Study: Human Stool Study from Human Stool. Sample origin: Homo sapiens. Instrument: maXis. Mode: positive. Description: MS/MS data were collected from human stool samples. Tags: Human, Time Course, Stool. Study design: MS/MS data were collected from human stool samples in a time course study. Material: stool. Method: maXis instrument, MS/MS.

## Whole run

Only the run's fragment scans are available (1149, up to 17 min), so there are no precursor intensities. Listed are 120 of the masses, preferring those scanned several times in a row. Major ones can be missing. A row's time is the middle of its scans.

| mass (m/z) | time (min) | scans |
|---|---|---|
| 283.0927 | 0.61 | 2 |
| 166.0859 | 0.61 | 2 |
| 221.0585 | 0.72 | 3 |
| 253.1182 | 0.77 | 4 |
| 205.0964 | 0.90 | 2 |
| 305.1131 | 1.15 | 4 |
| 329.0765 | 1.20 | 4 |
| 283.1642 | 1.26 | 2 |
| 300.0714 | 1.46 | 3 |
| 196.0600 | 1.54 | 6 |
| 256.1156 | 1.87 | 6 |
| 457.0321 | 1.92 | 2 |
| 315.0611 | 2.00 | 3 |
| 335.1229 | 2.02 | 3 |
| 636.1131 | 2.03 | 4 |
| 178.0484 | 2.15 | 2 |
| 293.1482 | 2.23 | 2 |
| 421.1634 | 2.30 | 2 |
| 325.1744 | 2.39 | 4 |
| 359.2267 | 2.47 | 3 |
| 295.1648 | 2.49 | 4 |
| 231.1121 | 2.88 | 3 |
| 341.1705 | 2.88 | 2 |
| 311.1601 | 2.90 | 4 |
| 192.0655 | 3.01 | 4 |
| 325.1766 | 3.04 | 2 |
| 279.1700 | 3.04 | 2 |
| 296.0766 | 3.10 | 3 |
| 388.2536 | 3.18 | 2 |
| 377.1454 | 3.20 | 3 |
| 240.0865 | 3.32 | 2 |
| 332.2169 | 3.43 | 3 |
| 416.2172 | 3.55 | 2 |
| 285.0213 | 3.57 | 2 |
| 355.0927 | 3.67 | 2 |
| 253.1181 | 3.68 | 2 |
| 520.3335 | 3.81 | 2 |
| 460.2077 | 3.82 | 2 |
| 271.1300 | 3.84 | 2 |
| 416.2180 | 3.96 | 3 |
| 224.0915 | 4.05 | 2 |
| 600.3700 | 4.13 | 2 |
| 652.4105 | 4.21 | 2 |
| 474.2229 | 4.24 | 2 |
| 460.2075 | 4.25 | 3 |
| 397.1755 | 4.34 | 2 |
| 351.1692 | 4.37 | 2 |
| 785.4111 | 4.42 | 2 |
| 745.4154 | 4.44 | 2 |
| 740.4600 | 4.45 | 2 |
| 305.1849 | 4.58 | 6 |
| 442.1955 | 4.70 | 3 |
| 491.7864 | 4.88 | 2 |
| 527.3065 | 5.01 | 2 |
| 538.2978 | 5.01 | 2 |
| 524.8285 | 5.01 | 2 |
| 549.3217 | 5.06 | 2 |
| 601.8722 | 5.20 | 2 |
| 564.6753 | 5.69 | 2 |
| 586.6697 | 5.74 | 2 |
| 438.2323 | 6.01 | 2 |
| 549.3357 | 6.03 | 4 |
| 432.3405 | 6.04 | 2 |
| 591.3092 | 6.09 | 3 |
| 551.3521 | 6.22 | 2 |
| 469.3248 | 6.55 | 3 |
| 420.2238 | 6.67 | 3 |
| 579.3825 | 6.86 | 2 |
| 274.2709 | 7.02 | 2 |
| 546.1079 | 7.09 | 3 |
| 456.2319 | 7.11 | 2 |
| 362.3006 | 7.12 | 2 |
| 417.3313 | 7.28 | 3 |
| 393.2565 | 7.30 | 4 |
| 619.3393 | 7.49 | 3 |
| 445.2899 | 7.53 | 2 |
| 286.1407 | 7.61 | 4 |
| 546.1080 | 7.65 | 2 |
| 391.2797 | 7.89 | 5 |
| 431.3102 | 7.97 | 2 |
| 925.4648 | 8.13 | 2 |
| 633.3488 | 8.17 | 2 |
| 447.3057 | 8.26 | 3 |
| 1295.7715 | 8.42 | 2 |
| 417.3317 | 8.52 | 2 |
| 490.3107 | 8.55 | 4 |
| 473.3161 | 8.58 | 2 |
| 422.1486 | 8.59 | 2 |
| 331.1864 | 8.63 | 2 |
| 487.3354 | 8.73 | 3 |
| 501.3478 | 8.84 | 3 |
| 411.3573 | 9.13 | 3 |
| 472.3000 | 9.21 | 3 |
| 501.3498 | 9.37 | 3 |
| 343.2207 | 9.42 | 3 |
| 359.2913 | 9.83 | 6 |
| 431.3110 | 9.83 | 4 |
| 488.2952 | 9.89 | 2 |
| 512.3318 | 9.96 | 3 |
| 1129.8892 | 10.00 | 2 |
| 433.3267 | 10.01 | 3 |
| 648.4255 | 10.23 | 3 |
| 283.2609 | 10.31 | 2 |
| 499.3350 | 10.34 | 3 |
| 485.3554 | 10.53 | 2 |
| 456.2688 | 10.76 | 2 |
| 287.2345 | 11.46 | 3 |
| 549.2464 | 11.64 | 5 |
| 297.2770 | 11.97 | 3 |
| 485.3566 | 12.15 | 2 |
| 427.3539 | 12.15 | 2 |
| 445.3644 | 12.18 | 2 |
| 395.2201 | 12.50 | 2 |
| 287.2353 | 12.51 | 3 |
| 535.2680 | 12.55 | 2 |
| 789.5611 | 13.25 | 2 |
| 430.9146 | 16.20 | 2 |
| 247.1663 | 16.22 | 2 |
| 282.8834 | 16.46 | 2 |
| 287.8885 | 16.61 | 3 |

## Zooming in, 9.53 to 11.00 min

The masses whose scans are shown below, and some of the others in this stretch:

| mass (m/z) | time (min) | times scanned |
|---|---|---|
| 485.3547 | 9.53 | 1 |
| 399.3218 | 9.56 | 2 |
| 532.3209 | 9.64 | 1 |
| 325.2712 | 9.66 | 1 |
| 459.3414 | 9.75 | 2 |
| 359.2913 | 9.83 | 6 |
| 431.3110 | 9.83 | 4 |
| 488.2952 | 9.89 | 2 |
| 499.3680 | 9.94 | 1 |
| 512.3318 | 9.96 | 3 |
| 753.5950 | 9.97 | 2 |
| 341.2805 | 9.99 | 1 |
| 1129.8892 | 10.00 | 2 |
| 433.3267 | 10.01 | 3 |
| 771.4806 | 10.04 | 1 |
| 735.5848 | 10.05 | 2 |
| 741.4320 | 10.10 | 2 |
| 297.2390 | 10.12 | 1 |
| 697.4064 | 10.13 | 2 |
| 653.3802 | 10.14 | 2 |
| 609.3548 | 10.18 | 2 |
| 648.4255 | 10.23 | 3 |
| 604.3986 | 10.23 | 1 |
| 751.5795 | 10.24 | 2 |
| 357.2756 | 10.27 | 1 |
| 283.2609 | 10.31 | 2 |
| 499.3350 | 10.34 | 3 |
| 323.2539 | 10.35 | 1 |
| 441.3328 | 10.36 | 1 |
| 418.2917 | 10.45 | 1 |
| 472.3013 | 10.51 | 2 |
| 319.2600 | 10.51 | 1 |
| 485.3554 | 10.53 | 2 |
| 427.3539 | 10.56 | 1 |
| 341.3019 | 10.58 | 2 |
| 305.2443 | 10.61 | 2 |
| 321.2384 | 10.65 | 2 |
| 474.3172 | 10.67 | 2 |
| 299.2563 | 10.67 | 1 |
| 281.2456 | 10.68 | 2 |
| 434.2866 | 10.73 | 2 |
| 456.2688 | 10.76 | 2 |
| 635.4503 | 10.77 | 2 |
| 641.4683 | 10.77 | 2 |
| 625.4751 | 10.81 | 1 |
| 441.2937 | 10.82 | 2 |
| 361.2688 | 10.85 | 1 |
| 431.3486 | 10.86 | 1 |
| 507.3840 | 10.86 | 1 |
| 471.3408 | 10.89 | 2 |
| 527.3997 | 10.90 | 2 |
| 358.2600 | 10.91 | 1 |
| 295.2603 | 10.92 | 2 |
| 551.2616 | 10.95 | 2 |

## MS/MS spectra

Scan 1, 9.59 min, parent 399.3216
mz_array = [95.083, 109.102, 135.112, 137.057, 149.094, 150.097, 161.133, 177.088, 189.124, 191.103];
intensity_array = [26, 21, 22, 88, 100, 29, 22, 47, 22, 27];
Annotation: Formula candidates: C22H43N2O4+ 0.51. Top candidate: [M+H]+ of C22H42N2O4. Under C22H43N2O4+: assigned product ions: 191.103 C7H15N2O4+, 189.124 C8H17N2O3+, 177.088 C6H13N2O4+, 161.133 C12H17+, 149.094 C10H13O+, 137.057 C3H9N2O4+, 135.112 C5H15N2O2+, 109.102 C8H13+.

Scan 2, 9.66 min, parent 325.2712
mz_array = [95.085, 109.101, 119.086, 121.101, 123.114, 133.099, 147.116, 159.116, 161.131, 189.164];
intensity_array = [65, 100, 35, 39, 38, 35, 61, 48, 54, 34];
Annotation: Tentative composition C20H37O3+. (p = 0.54).
Annotated peaks: m/z 95.085 C7H11+ | m/z 109.101 C8H13+ | m/z 119.086 C9H11+ | m/z 121.101 C9H13+ | m/z 147.116 C11H15+ | m/z 159.116 C12H15+ | m/z 161.131 C12H17+

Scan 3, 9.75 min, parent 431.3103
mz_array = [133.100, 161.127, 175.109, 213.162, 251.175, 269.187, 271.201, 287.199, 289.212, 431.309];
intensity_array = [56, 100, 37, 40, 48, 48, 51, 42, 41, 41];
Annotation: Tentative composition C27H43O4+. A better scan would help confirm this. Some main peaks are unassigned, so the spectrum may be mixed.

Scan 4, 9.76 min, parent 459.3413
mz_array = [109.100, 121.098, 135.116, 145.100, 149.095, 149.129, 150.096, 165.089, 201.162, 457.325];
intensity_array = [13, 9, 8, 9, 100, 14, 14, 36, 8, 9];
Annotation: No annotation.

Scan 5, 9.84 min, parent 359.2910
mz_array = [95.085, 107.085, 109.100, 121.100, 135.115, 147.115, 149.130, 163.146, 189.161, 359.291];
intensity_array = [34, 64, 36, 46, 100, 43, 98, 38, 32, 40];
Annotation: [M+H-H2O]+ of C24H40O3; a weak lead is Lithocholic acid, CC(CCC(=O)O)C1CCC2C3CCC4CC(O)CCC4(C)C3CCC12C or something close to it. A better scan would help confirm this. (p = 0.51).
Structure candidates for C24H40O3 [M+H-H2O]+, most likely first: 0.43 Lithocholic acid, CC(CCC(=O)O)C1CCC2C3CCC4CC(O)CCC4(C)C3CCC12C | 0.04 CC(CCC(=O)O)C1CCC2C3CCC4CCCC(O)C4(C)C3CCC12C | 0.03 CC(CCC1CCC2C3CCC4CC(O)CCC4(C)C3CCC12C)C(=O)O | 0.50 none of these
Annotated peaks: m/z 95.085 C7H11+ | m/z 107.085 C8H11+ | m/z 109.100 C8H13+ | m/z 121.100 C9H13+ | m/z 135.115 C10H15+ | m/z 147.115 C11H15+ | m/z 359.291 C24H39O2+ precursor

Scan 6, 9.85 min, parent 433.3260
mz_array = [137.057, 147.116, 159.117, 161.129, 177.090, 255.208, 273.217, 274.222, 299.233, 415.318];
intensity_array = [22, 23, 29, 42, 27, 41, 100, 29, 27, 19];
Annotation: Tentative composition C27H45O4+. A better scan would help confirm this. Some main peaks are unassigned, so the spectrum may be mixed.

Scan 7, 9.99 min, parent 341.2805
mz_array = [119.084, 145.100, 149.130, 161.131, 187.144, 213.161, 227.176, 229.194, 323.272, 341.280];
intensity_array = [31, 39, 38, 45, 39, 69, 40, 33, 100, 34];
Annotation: Likely formula C24H40O3 ([M+H-2H2O]+, ion C24H37O+). (p = 0.78). Class: Steroids and steroid derivatives. A better scan would help confirm this.
Structure candidates, most likely first: 0.18 CC(CCC=O)C1CCC2C3C(O)CC4CCCCC4(C)C3CC(O)C12C as [M+H-2H2O]+ | 0.14 CC(CCCO)C1CCC2C3CCC4CC(O)CCC4(C)C3CC(=O)C12C as [M+H-2H2O]+ | 0.11 C=CCC(C)C1CCC2C3C(O)CC4CC(O)CCC4(C)C3CC(O)C12C as [M+H-2H2O]+ (in silico) | 0.03 24-Hydroxychola-4-ene-3-one, CC(CCCO)C1CCC2C3CCC4=CC(=O)CCC4(C)C3CCC12C as [M+H-H2O]+ | 0.54 none of these
Annotated peaks: m/z 119.084 C9H11+ | m/z 145.100 C11H13+ | m/z 161.131 C12H17+ | m/z 229.194 C17H25+ | m/z 323.272 C24H35+

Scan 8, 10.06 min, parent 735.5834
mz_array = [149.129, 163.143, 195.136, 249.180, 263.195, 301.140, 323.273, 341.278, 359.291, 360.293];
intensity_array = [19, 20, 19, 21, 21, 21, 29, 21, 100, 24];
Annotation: Tentative composition C48H79O5+. A better scan would help confirm this.

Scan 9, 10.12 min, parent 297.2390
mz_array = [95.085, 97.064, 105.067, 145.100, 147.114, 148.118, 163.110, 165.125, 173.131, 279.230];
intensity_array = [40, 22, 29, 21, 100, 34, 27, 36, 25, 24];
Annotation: Tentative composition C18H33O3+. This ion alone may not settle the call. Some main peaks are unassigned, so the spectrum may be mixed.

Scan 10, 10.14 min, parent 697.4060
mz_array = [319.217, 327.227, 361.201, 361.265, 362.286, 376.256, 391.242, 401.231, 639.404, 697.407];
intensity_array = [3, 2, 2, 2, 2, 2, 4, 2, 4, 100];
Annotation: Likely formula C35H62O12 ([M+Na]+, ion C35H62NaO12+). This ion alone may not settle the call. (p = 0.74).
Annotated peaks: m/z 327.227 C20H32NaO2+ | m/z 391.242 C21H36NaO5+ | m/z 401.231 C22H34NaO5+ | m/z 697.407 C35H62NaO12+ precursor

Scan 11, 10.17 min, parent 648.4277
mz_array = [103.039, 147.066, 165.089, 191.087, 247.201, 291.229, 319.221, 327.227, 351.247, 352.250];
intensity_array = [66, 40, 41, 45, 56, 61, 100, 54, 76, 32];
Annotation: The ion is C33H62NO11+. A better scan would help confirm this. (p = 0.92).
Annotated peaks: m/z 103.039 C4H7O3+ | m/z 147.066 C6H11O4+ | m/z 165.089 C10H13O2+ | m/z 191.087 C15H11+ | m/z 291.229 C19H31O2+

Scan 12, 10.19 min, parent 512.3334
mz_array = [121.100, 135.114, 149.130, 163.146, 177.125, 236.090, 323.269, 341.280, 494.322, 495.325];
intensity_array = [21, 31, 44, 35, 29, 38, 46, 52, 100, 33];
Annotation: Likely formula C31H45NO5 ([M+H]+, ion C31H46NO5+). (p = 0.87). Class: Steroids and steroid derivatives. A better scan would help confirm this.
Structure candidates for C31H45NO5 [M+H]+, most likely first: 0.16 CC(CCC(=O)Nc1ccc(O)c(C(=O)O)c1)C1CCC2C3CCC4CC(O)CCC4(C)C3CCC12C (in silico) | 0.04 CC(CCC(=O)Nc1ccc(O)c(C(=O)O)c1)C1CCC2C3C(O)CC4CCCCC4(C)C3CCC12C | 0.80 none of these
Annotated peaks: m/z 121.100 C9H13+ | m/z 236.090 C12H14NO4+ | m/z 341.280 C24H37O+ | m/z 494.322 C31H44NO4+

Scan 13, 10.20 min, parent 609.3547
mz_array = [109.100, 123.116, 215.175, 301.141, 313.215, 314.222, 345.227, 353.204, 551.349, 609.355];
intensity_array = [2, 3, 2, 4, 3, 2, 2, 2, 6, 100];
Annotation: Likely formula C31H54O10 ([M+Na]+, ion C31H54NaO10+). This ion alone may not settle the call. (p = 0.72)

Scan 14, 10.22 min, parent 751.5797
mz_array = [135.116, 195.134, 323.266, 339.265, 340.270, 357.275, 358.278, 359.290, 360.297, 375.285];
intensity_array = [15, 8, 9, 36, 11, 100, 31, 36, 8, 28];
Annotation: Likely formula C48H78O6 ([M+H]+, ion C48H79O6+). A better scan would help confirm this. (p = 0.76).
Structure candidates for C48H78O6 [M+H]+, most likely first: 0.09 CC(CCC(=O)O)C1CCC2C3CCC4CC(OC(=O)CCC(C)C5CCC6C7CC(O)C8CC(O)CCC8(C)C7CCC56C)CCC4(C)C3CCC12C | 0.06 CC(CCC(=O)OC1CCC2(C)C(CCC3C2CC(O)C2(C)C(C(C)CCC(=O)O)CCC32)C1)C1CCC2C3CCC4CC(O)CCC4(C)C3CCC12C | 0.05 CC(CCC(=O)O)C1CCC2C3CCC4CC(OC(=O)CCC(C)C5CCC6C7CCC8CC(O)CCC8(C)C7CC(O)C56C)CCC4(C)C3CCC12C | 0.05 CC(CCC(=O)OC1CCC2(C)C(C1)CC(O)C1C2CCC2(C)C(C(C)CCC(=O)O)CCC12)C1CCC2C3CCC4CC(O)CCC4(C)C3CCC12C (in silico) | 0.04 CC(CCC(=O)O)C1CCC2C3CCC4CC(OC(=O)CCC(C)C5CCC6C7C(O)CC8CC(O)CCC8(C)C7CCC56C)CCC4(C)C3CCC12C | 0.71 none of these
Annotated peaks: m/z 135.116 C10H15+ | m/z 339.265 C24H35O+ | m/z 357.275 C24H37O2+

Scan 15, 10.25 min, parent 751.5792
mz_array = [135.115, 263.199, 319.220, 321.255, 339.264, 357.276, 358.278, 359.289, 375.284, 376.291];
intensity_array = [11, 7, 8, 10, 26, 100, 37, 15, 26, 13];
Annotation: Tentative composition C48H79O6+. A better scan would help confirm this. (p = 0.77).
Annotated peaks: m/z 135.115 C10H15+ | m/z 263.199 C17H27O2+ | m/z 321.255 C24H33+ | m/z 339.264 C24H35O+ | m/z 357.276 C24H37O2+

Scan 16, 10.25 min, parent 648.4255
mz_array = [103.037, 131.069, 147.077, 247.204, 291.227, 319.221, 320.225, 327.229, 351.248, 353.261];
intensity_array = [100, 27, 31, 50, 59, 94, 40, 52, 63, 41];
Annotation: Formula candidates: C32H62N3O8S+ 0.15.

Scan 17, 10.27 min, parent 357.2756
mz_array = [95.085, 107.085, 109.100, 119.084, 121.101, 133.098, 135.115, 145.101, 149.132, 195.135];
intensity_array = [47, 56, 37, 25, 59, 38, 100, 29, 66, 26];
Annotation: Tentative composition C24H37O2+.

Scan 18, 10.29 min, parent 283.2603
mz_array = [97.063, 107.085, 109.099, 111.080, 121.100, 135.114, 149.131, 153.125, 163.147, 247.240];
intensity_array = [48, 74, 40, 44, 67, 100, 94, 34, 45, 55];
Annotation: The ion is C18H35O2+. This ion alone may not settle the call. (p = 0.96).
Annotated peaks: m/z 97.063 C6H9O+ | m/z 107.085 C8H11+ | m/z 111.080 C7H11O+ | m/z 121.100 C9H13+ | m/z 149.131 C11H17+ | m/z 247.240 C18H31+

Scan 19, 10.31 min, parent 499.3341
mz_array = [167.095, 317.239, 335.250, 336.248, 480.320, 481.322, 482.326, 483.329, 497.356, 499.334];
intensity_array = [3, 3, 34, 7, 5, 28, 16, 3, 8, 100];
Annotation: Tentative composition C29H48NaO5+. A better scan would help confirm this.

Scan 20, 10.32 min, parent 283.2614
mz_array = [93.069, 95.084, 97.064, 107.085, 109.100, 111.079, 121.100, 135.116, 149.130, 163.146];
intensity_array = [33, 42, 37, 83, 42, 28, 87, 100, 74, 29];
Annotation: Likely formula C18H34O2 ([M+H]+, ion C18H35O2+). (p = 0.86). Class: Fatty Acyls.
Annotated peaks: m/z 93.069 C7H9+ | m/z 95.084 C7H11+ | m/z 97.064 C6H9O+ | m/z 107.085 C8H11+ | m/z 109.100 C8H13+ | m/z 111.079 C7H11O+ | m/z 121.100 C9H13+ | m/z 135.116 C10H15+

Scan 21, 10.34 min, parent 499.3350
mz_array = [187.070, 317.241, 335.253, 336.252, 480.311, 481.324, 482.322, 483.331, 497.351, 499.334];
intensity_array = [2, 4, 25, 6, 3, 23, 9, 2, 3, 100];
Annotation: Likely formula C29H48O5 ([M+Na]+, ion C29H48NaO5+). (p = 0.85). Class: Prenol lipids. A better scan would help confirm this.
Structure candidates for C29H48O5 [M+Na]+, most likely first: 0.17 CC1=C(C)C(=O)C(CCC(C)(O)CCCC(C)CCCC(C)CCCC(C)C(=O)O)=C(C)C1=O | 0.12 Cc1c(C)c2c(c(C)c1O)CCC(C)(CCCC(C)CCCC(C)(O)CCCC(C)C(=O)O)O2 (in silico) | 0.71 none of these
Annotated peaks: m/z 335.253 C19H36NaO3+ | m/z 481.324 C29H46NaO4+ | m/z 499.334 C29H48NaO5+ precursor

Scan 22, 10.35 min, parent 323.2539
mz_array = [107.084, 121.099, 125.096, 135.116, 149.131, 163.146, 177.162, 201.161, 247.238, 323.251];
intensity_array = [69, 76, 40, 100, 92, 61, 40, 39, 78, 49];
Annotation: Tentative composition C20H35O3+. A better scan would help confirm this.

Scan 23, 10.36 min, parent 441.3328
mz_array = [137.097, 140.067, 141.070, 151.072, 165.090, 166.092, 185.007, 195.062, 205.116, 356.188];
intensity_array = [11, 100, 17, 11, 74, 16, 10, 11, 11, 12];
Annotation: The ion is C29H45O3+. A better scan would help confirm this. Some main peaks are unassigned, so the spectrum may be mixed.

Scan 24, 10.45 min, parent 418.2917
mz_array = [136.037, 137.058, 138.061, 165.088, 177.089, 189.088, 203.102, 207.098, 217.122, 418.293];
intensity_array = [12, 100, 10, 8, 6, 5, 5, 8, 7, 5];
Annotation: Formula candidates: C20H40N3O6+ 0.12.

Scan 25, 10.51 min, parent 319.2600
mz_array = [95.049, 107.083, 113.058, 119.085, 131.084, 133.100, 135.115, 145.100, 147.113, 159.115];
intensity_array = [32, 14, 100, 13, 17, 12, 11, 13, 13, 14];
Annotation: Formula candidates: C21H35O2+ 0.14.

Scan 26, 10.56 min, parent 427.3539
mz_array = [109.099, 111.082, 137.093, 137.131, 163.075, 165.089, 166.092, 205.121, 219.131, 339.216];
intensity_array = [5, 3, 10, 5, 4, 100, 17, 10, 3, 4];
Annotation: Tentative composition C29H47O2+. A better scan would help confirm this. (p = 0.86).
Structure candidates for C29H46O2 [M+H]+, most likely first: 0.38 CC(C)=CCCC(C)=CCCC(C)CCCC1(C)CCc2c(C)c(O)c(C)c(C)c2O1 | 0.05 CC(C)=CCCC(C)=CCCC(C)=CCCC(C)CCc1c(C)c(O)c(C)c(C)c1O | 0.57 none of these
Annotated peaks: m/z 137.131 C10H17+ | m/z 163.075 C10H11O2+ | m/z 165.089 C10H13O2+ | m/z 205.121 C13H17O2+

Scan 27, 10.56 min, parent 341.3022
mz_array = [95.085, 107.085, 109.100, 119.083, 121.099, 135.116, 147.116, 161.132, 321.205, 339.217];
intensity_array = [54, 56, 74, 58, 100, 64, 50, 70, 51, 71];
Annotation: The ion is C21H41O3+. A better scan would help confirm this. Some main peaks are unassigned, so the spectrum may be mixed.

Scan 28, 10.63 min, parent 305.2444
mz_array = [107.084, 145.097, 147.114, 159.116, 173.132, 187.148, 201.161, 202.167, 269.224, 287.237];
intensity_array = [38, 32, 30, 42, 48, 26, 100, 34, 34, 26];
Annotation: The ion is C20H33O2+. A better scan would help confirm this. Some main peaks are unassigned, so the spectrum may be mixed.

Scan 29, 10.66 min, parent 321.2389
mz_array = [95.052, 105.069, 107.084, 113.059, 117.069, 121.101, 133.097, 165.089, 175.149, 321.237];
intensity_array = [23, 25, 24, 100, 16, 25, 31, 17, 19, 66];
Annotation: Formula candidates: C18H34NaO3+ 0.09.

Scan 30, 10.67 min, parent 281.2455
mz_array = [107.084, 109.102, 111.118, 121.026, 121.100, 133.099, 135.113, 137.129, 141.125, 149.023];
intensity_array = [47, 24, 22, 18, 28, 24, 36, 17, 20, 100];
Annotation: The ion is C18H33O2+. A better scan would help confirm this. Some main peaks are unassigned, so the spectrum may be mixed.

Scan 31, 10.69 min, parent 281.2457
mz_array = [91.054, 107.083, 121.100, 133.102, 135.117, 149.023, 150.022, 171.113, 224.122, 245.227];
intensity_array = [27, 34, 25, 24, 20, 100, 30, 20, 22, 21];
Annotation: The ion is C18H33O2+. A better scan would help confirm this. Some main peaks are unassigned, so the spectrum may be mixed.

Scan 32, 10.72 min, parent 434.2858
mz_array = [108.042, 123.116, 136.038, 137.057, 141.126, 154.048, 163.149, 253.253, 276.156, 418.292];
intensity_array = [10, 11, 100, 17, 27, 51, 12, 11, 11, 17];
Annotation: Likely formula C25H39NO5 ([M+H]+, ion C25H40NO5+). (p = 0.92). Class: Benzene and substituted derivatives.
Annotated peaks: m/z 123.116 C9H15+ | m/z 136.038 C7H6NO2+ | m/z 141.126 C9H17O+ | m/z 154.048 C7H8NO3+ | m/z 163.149 C12H19+ | m/z 253.253 C17H33O+

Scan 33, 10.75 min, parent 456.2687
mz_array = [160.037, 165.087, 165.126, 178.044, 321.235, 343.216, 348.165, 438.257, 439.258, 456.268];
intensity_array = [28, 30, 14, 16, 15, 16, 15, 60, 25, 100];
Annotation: Appears at about the same time as scan 32, and the two masses fit one molecule, C25H39NO5, as [M+H]+ there and [M+Na]+ here. That would make the ion C25H39NNaO5+.
Annotated peaks: m/z 160.037 C7H7NNaO2+ | m/z 165.087 C8H14NaO2+ | m/z 438.257 C25H37NNaO4+ | m/z 456.268 C25H39NNaO5+ precursor

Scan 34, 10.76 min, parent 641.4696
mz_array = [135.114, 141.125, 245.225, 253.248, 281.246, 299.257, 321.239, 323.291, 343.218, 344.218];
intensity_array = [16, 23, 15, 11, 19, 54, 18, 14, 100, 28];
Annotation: No annotation.

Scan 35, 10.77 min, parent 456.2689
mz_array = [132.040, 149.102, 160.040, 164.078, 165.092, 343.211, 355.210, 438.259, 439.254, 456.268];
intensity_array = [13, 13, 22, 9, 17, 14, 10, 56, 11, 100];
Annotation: Elutes with scan 32, and together they fit one molecule, C25H39NO5, as [M+H]+ there and [M+Na]+ here. That would make the ion C25H39NNaO5+.
Annotated peaks: m/z 132.040 C6H7NNaO+ | m/z 160.040 C9H6NO2+ | m/z 165.092 C10H13O2+ | m/z 438.259 C25H37NNaO4+ | m/z 456.268 C25H39NNaO5+ precursor

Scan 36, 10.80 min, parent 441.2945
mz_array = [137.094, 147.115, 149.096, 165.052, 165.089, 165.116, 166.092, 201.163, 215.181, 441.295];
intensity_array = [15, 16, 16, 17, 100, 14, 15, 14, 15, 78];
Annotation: Formula candidates: C23H41N2O6+ 0.21.

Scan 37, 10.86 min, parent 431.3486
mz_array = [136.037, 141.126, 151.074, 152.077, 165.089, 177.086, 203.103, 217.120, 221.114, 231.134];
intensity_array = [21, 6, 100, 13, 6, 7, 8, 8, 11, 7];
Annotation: Tentative composition C28H47O3+. A better scan would help confirm this. (p = 0.74).
Annotated peaks: m/z 141.126 C9H17O+ | m/z 151.074 C9H11O2+ | m/z 217.120 C14H17O2+

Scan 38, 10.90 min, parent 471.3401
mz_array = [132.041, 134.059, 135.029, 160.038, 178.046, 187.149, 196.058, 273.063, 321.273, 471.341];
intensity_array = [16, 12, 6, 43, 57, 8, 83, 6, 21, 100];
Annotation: Tentative composition C28H48NaO4+. This ion alone may not settle the call. Some main peaks are unassigned, so the spectrum may be mixed.

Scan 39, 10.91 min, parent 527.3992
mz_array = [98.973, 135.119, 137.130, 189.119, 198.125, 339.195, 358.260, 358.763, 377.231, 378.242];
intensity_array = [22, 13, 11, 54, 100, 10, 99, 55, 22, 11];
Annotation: Tentative composition C29H56N2O4P+. This ion alone may not settle the call. (p = 0.61).
Annotated peaks: m/z 198.125 C7H21NO3P+

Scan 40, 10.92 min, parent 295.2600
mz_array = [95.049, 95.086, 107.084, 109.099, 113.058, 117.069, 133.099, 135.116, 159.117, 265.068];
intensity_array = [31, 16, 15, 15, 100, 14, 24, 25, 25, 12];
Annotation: Tentative composition C19H35O2+. A better scan would help confirm this. (p = 0.60).
Annotated peaks: m/z 95.049 C6H7O+ | m/z 95.086 C7H11+ | m/z 107.084 C8H11+ | m/z 113.058 C6H9O2+ | m/z 117.069 C9H9+ | m/z 135.116 C10H15+ | m/z 159.117 C12H15+

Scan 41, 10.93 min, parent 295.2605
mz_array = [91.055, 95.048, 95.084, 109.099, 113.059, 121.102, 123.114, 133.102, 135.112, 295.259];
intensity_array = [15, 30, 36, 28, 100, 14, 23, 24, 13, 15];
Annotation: Tentative composition C19H35O2+. A better scan would help confirm this. (p = 0.79).
Structure candidates for C19H34O2 [M+H]+, most likely first: 0.05 butan-2-yl (2E,4E)-3,7,11-trimethyldodeca-2,4-dienoate, CCC(C)OC(=O)C=C(C)C=CCC(C)CCCC(C)C | 0.04 [(2E)-3,7-dimethylocta-2,6-dienyl] nonanoate, CCCCCCCCC(=O)OCC=C(C)CCC=C(C)C | 0.03 CC(C=CCC(C)CCCC(C)(C)C)=CC(=O)OC(C)C | 0.88 none of these
Annotated peaks: m/z 91.055 C7H7+ | m/z 95.048 C6H7O+ | m/z 95.084 C7H11+ | m/z 113.059 C6H9O2+ | m/z 121.102 C9H13+ | m/z 133.102 C10H13+

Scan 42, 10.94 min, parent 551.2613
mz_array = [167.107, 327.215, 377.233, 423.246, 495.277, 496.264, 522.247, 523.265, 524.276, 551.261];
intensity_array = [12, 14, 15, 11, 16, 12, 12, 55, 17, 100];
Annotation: Losses from the precursor: CO to 523.265.

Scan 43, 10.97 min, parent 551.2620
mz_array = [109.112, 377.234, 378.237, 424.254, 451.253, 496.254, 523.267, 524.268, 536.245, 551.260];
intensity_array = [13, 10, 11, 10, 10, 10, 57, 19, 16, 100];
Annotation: Losses from the precursor: CO to 523.267.

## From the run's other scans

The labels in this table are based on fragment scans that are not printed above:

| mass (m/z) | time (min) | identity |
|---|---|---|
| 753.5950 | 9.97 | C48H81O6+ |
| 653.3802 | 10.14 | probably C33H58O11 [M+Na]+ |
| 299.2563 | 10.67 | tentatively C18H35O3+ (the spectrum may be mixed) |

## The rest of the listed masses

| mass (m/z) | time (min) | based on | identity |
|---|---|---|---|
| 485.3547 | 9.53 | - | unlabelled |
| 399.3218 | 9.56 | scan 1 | unlabelled |
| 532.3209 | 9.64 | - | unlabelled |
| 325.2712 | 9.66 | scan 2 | tentatively C20H37O3+ |
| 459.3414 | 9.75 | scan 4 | unlabelled |
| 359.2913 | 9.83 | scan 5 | tentatively Lithocholic acid or an isomer, C24H40O3 [M+H-H2O]+ |
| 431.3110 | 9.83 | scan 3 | tentatively C27H43O4+ (the spectrum may be mixed) |
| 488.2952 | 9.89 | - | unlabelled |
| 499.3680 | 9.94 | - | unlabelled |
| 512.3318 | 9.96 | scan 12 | probably C31H45NO5 [M+H]+ |
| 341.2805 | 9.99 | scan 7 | probably C24H40O3 [M+H-2H2O]+ |
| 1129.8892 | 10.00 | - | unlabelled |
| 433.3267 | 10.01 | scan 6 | tentatively C27H45O4+ (the spectrum may be mixed) |
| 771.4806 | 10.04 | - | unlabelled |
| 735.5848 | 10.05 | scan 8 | tentatively C48H79O5+ |
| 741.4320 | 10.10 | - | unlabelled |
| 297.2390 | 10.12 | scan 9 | tentatively C18H33O3+ (the spectrum may be mixed) |
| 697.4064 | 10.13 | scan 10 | probably C35H62O12 [M+Na]+ |
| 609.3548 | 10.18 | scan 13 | probably C31H54O10 [M+Na]+ |
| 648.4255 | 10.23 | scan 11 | probably C33H62NO11+ |
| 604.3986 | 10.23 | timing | probably [M+NH4]+ of the molecule that gives 609.3548 (C31H54O10) |
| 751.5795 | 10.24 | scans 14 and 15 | probably C48H78O6 [M+H]+ |
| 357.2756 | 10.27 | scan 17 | tentatively C24H37O2+ |
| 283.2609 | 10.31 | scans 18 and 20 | probably C18H34O2 [M+H]+ |
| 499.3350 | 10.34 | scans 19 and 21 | probably C29H48O5 [M+Na]+ |
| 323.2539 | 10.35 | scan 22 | tentatively C20H35O3+ |
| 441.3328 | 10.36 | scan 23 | probably C29H45O3+ (the spectrum may be mixed) |
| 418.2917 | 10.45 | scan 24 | unlabelled |
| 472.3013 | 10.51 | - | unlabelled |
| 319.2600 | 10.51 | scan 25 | unlabelled |
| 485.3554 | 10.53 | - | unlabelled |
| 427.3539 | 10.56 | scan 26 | tentatively C29H47O2+ |
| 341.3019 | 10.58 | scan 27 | probably C21H41O3+ (the spectrum may be mixed) |
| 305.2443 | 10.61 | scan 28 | probably C20H33O2+ (the spectrum may be mixed) |
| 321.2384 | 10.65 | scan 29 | unlabelled |
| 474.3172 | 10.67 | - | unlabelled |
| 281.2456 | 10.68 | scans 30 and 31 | probably C18H33O2+ (the spectrum may be mixed) |
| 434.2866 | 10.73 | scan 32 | probably C25H39NO5 [M+H]+ |
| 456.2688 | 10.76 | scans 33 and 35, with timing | probably [M+Na]+ of the molecule that gives 434.2866 (C25H39NO5) |
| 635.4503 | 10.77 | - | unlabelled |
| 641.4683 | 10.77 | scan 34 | unlabelled |
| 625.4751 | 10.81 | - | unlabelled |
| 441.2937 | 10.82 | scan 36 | unlabelled |
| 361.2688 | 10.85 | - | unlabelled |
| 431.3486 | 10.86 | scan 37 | tentatively C28H47O3+ |
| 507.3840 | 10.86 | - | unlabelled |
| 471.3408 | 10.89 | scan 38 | tentatively C28H48NaO4+ (the spectrum may be mixed) |
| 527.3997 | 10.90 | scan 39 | tentatively C29H56N2O4P+ |
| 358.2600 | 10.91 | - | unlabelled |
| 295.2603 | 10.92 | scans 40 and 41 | tentatively C19H35O2+ |
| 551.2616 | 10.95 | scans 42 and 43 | unlabelled |

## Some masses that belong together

- At 10.18 min, 2 masses probably come from one molecule, C31H54O10: 609.3548 [M+Na]+ and 604.3986 [M+NH4]+.
- At 10.73 min, 2 masses probably come from one molecule, C25H39NO5: 434.2866 [M+H]+ and 456.2688 [M+Na]+.